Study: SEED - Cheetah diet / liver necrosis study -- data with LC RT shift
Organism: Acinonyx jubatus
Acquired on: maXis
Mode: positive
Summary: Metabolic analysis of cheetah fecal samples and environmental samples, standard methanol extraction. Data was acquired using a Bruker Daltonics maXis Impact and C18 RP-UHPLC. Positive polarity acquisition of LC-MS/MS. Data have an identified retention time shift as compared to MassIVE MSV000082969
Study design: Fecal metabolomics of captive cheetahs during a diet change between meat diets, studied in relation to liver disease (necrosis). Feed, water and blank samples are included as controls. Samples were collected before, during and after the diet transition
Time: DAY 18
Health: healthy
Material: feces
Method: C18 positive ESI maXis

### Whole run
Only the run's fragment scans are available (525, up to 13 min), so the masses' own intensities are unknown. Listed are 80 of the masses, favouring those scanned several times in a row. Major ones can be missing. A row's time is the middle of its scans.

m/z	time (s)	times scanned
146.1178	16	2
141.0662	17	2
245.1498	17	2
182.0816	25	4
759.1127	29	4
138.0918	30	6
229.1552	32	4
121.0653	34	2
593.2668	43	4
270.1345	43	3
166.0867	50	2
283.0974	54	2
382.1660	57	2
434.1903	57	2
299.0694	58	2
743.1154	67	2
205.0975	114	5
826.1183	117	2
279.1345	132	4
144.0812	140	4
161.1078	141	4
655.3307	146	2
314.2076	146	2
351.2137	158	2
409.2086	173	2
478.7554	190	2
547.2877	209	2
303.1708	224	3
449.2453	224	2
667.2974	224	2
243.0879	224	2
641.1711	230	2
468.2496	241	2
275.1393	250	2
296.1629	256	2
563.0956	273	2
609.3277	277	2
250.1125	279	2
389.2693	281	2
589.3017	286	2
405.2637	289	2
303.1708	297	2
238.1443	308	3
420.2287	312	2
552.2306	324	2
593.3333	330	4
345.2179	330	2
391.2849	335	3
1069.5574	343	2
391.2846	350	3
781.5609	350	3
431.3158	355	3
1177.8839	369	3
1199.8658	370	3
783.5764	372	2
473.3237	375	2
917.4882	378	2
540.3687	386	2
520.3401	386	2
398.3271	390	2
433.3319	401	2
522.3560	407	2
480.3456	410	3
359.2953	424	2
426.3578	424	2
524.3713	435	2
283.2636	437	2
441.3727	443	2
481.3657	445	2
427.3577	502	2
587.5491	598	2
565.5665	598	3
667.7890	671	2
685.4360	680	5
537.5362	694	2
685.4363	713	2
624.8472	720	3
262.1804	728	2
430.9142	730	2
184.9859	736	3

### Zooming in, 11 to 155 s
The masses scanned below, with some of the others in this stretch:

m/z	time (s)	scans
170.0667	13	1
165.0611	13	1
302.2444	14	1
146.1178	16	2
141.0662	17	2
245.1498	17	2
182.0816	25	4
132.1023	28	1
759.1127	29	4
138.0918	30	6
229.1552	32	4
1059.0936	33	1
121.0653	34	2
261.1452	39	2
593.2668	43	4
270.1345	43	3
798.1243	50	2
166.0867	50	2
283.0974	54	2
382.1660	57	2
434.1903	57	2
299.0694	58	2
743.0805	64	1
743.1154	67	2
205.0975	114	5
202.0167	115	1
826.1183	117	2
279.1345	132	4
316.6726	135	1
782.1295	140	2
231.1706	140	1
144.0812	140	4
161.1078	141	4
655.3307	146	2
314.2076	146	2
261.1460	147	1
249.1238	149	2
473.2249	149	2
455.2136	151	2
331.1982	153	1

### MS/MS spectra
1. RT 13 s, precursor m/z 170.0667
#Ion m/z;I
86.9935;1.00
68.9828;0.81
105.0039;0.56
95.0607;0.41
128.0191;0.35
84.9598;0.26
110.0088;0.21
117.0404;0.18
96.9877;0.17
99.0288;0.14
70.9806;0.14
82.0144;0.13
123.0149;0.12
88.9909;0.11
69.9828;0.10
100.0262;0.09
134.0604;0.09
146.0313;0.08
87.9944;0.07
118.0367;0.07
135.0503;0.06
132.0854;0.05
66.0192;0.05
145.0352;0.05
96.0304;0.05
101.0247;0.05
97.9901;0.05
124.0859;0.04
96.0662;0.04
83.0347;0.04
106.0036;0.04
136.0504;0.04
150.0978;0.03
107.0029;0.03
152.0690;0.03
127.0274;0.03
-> Mass differences fit C3H6 to 128.0191.

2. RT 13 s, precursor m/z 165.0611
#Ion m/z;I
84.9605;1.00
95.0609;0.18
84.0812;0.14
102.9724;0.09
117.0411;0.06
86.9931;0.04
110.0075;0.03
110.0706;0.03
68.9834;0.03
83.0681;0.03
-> Not annotated.

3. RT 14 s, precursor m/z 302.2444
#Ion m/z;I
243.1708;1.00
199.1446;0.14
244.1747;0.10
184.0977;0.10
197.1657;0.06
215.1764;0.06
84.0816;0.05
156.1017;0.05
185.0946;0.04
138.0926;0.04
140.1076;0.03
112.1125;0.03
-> Best ion formula, uncertain: C15H32N3O3+.
Fragment ions: 243.1708: C12H23N2O3+; 215.1764: C11H23N2O2+; 199.1446: C10H19N2O2+; 197.1657: C11H21N2O+; 156.1017: C8H14NO2+; 84.0816: C5H10N+

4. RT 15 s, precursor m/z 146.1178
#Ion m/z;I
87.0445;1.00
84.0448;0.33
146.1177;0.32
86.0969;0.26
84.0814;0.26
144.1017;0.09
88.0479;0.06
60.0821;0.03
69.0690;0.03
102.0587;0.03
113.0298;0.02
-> [M]+ of C7H16NO2; best candidate, uncertain: Acetylcholine, CC(=O)OCC[N+](C)(C)C.
Candidates for C7H16NO2 [M]+, with the chance of each: Acetylcholine, CC(=O)OCC[N+](C)(C)C 0.56; Deoxycarnitine, C[N+](C)(C)CCCC(=O)O 0.09; none of these 0.35
Fragment ions: 146.1177: C7H16NO2+ (precursor); 87.0445: C4H7O2+; 86.0969: C5H12N+; 84.0814: C5H10N+; 84.0448: C4H6NO+

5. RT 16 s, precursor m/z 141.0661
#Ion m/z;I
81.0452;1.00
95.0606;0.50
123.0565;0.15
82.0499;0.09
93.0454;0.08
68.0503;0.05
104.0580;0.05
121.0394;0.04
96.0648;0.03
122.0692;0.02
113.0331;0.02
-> [M+H]+ of C6H8N2O2, probably imidazole propionate, O=C(O)CCc1c[nH]cn1. Likely class: Azoles.
Candidates for C6H8N2O2 [M+H]+, with the chance of each: imidazole propionate, O=C(O)CCc1c[nH]cn1 0.70; none of these 0.30
Fragment ions: 123.0565: C6H7N2O+; 95.0606: C5H7N2+; 93.0454: C5H5N2+; 81.0452: C4H5N2+ (*Cc1c[nH]cn1); 68.0503: C4H6N+

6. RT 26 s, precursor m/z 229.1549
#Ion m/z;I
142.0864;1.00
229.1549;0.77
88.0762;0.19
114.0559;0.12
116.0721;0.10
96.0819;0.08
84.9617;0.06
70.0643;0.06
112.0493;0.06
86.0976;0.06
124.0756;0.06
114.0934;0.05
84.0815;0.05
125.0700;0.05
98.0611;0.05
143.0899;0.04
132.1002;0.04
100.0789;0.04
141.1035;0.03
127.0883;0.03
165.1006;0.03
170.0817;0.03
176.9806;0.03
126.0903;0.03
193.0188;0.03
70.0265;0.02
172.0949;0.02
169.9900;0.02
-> [M]+ of C11H21N2O3; best candidate, uncertain: Tmap, CC(C(=O)N1CCCC1C(=O)[O-])[N+](C)(C)C. A better scan would help confirm this.
Candidates for C11H20N2O3 [M]+, with the chance of each: Tmap, CC(C(=O)N1CCCC1C(=O)[O-])[N+](C)(C)C 0.63; none of these 0.37
Fragment ions: 229.1549: C11H21N2O3+ (precursor); 142.0864: C7H12NO2+; 124.0756: C7H10NO+; 114.0559: C5H8NO2+; 98.0611: C5H8NO+; 96.0819: C6H10N+; 88.0762: C4H10NO+; 86.0976: C5H12N+; 84.0815: C5H10N+; 70.0643: C4H8N+

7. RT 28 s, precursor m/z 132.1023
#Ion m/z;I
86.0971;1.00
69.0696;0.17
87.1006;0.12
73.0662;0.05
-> [M+H]+ of C6H13NO2; probably Isoleucine, CCC(C)C(N)C(=O)O or a near isomer. Likely class: Carboxylic acids and derivatives.
Fragment ions: 86.0971: C5H12N+; 69.0696: C5H9+

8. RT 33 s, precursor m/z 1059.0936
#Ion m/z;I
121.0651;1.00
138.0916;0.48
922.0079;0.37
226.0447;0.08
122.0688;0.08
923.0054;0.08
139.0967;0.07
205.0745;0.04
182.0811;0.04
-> By mass alone: 138.0916 C8H12NO+, 121.0651 C8H9O+.

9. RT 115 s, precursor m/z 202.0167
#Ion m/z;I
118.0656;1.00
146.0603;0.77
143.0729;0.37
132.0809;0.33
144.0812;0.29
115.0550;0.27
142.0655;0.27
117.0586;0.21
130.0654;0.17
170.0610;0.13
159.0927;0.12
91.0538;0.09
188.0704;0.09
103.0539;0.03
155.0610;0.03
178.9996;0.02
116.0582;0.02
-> Not annotated.

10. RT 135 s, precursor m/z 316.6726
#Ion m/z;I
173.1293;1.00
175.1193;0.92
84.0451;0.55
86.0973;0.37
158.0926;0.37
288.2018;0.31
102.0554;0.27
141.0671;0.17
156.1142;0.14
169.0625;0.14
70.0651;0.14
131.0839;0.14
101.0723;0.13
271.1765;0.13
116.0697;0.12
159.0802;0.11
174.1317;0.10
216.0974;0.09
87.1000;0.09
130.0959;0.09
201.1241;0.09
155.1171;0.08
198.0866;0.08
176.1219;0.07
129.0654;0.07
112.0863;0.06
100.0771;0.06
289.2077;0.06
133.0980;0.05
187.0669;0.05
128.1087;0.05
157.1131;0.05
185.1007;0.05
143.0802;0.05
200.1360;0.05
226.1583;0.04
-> By mass alone: 102.0554 C4H8NO2+, 86.0973 C5H12N+, 84.0451 C4H6NO+, 70.0651 C4H8N+. Commonly read as 86.0973 (leucine or isoleucine immonium), 84.0451 (glutamate or glutamine fragment), though other structures fit.

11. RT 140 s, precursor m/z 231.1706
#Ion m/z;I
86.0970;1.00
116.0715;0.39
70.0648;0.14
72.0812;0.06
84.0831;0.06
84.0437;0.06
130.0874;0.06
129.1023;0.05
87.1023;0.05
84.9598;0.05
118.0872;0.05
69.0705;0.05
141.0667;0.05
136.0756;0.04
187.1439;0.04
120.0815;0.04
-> Tentatively H-Ile-Val-OH, CCC(C)C(N)C(=O)NC(C(=O)O)C(C)C or a related isomer (C11H22N2O3, [M+H]+).
Candidates for C11H22N2O3 [M+H]+, with the chance of each: H-Ile-Val-OH, CCC(C)C(N)C(=O)NC(C(=O)O)C(C)C 0.11; Leucylvaline, CC(C)CC(N)C(=O)NC(C(=O)O)C(C)C 0.09; none of these 0.80
Fragment ions: 187.1439: C9H19N2O2+; 136.0756: C8H10NO+; 130.0874: C6H12NO2+; 129.1023: C6H13N2O+; 118.0872: C5H12NO2+; 116.0715: C5H10NO2+; 86.0970: C5H12N+; 84.0437: C4H6NO+; 72.0812: C4H10N+; 70.0648: C4H8N+; 69.0705: C5H9+

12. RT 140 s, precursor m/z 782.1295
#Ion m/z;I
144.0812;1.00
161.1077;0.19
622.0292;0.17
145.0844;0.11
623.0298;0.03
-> By mass alone: 161.1077 C10H13N2+, 144.0812 C10H10N+.

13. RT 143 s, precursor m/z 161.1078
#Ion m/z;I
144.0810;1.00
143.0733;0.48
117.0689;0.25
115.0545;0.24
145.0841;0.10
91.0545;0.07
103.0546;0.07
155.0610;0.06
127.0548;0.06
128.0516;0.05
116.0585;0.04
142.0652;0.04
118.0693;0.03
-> [M+H]+ of C10H12N2, probably Tryptamine, NCCc1c[nH]c2ccccc12. Likely class: Indoles and derivatives.
Candidates for C10H12N2 [M+H]+, with the chance of each: Tryptamine, NCCc1c[nH]c2ccccc12 0.83; none of these 0.17
Fragment ions: 144.0810: C10H10N+; 143.0733: C10H9N+•; 115.0545: C9H7+; 103.0546: C8H7+; 91.0545: C7H7+

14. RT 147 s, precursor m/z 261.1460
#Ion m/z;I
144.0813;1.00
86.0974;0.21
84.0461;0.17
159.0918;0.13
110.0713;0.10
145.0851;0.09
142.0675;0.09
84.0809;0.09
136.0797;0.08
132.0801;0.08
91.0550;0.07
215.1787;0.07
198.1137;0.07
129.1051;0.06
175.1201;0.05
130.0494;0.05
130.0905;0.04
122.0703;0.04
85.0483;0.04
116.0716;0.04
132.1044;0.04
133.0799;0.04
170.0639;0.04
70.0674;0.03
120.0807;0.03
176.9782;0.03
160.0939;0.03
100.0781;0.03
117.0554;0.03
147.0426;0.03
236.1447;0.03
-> Best ion formula, uncertain: C11H21N2O5+. A better scan would help confirm this.
Fragment ions: 198.1137: C10H16NO3+; 159.0918: C10H11N2+; 144.0813: C10H10N+; 132.0801: C9H10N+; 130.0494: C5H8NO3+; 91.0550: C7H7+; 86.0974: C5H12N+; 84.0809: C5H10N+

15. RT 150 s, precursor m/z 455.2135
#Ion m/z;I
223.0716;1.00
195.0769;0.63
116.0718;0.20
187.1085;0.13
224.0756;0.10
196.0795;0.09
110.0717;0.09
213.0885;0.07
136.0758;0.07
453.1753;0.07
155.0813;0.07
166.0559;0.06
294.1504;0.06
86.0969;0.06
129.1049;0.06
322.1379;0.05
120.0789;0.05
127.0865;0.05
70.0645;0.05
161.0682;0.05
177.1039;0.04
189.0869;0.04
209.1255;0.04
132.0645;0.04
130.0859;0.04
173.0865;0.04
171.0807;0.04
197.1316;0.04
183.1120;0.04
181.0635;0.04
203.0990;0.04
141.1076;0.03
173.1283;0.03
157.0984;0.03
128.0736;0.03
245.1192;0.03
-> Best ion formula, uncertain: C20H31N4O8+. This spectrum alone may not be enough to confirm it.
Fragment ions: 294.1504: C19H20NO2+; 223.0716: C10H11N2O4+; 209.1255: C6H17N4O4+; 195.0769: C9H11N2O3+; 189.0869: C7H13N2O4+; 187.1085: C8H15N2O3+; 161.0682: C4H9N4O3+; 155.0813: C7H11N2O2+; 136.0758: C8H10NO+; 130.0859: C6H12NO2+; 127.0865: C6H11N2O+; 116.0718: C5H10NO2+; 110.0717: C5H8N3+; 86.0969: C5H12N+; 70.0645: C4H8N+

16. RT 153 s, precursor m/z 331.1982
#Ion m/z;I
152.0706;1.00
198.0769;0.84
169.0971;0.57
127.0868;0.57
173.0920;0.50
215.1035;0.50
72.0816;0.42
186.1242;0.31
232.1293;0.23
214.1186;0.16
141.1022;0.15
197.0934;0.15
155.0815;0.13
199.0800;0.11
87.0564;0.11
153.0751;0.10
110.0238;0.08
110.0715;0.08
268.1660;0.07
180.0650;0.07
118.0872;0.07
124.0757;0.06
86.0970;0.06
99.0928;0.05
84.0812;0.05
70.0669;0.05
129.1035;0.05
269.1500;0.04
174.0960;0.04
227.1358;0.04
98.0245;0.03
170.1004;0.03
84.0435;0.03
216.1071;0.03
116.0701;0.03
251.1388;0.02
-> Tentatively Val-Asn-Val, CC(C)C(N)C(=O)NC(CC(N)=O)C(=O)NC(C(=O)O)C(C)C or a related isomer (C14H26N4O5, [M+H]+). Likely class: Polypeptides.
Candidates for C14H26N4O5 [M+H]+, with the chance of each: Val-Asn-Val, CC(C)C(N)C(=O)NC(CC(N)=O)C(=O)NC(C(=O)O)C(C)C 0.27; none of these 0.73
Fragment ions: 269.1500: C13H21N2O4+; 268.1660: C13H22N3O3+; 232.1293: C9H18N3O4+; 215.1035: C9H15N2O4+; 214.1186: C9H16N3O3+; 198.0769: C9H12NO4+; 197.0934: C9H13N2O3+; 186.1242: C8H16N3O2+; 180.0650: C9H10NO3+; 173.0920: C7H13N2O3+; 169.0971: C8H13N2O2+; 155.0815: C7H11N2O2+; 152.0706: C8H10NO2+; 141.1022: C7H13N2O+; 129.1035: C6H13N2O+; 127.0868: C6H11N2O+; 124.0757: C7H10NO+; 118.0872: C5H12NO2+; 110.0715: C5H8N3+; 110.0238: C5H4NO2+; 99.0928: C5H11N2+; 87.0564: C3H7N2O+; 86.0970: C5H12N+; 84.0812: C5H10N+; 72.0816: C4H10N+

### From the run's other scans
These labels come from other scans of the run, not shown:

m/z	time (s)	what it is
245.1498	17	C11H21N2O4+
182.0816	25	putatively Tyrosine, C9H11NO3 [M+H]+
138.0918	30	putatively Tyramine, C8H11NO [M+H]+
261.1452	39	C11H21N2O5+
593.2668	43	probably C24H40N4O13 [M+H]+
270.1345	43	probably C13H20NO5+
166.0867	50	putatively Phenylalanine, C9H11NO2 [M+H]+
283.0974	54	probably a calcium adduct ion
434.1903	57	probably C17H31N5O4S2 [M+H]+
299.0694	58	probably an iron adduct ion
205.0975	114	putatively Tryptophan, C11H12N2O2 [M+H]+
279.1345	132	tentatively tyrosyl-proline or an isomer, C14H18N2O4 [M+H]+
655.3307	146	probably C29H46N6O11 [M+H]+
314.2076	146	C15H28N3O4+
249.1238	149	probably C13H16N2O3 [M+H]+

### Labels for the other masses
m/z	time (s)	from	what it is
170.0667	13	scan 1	not assigned
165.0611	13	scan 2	not assigned
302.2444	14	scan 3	tentatively C15H32N3O3+
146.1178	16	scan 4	tentatively Acetylcholine, C7H16NO2 [M]+
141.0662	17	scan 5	likely imidazole propionate, C6H8N2O2 [M+H]+
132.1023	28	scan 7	likely Isoleucine or an isomer, C6H13NO2 [M+H]+
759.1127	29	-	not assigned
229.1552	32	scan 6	tentatively Tmap, C11H21N2O3 [M]+
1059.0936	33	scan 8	not assigned
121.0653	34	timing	probably [M+H-NH3]+ of the molecule that gives 138.0918 (putatively Tyramine)
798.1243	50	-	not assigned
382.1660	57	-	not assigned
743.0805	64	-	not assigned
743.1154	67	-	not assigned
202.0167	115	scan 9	not assigned
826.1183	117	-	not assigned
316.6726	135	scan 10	not assigned
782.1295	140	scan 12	not assigned
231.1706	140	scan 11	tentatively H-Ile-Val-OH or an isomer, C11H22N2O3 [M+H]+
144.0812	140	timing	probably [M+H-NH3]+ of the molecule that gives 161.1078 (likely Tryptamine)
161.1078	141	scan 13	likely Tryptamine, C10H12N2 [M+H]+
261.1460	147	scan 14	tentatively C11H21N2O5+
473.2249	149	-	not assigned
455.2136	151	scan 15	tentatively C20H31N4O8+
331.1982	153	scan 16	tentatively Val-Asn-Val or an isomer, C14H26N4O5 [M+H]+

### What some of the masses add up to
- At 30 s, 2 masses probably come from one molecule, putatively Tyramine (C8H11NO): 138.0918 [M+H]+ and 121.0653 [M+H-NH3]+.
- At 141 s, 2 masses probably come from one molecule, likely Tryptamine (C10H12N2): 161.1078 [M+H]+ and 144.0812 [M+H-NH3]+.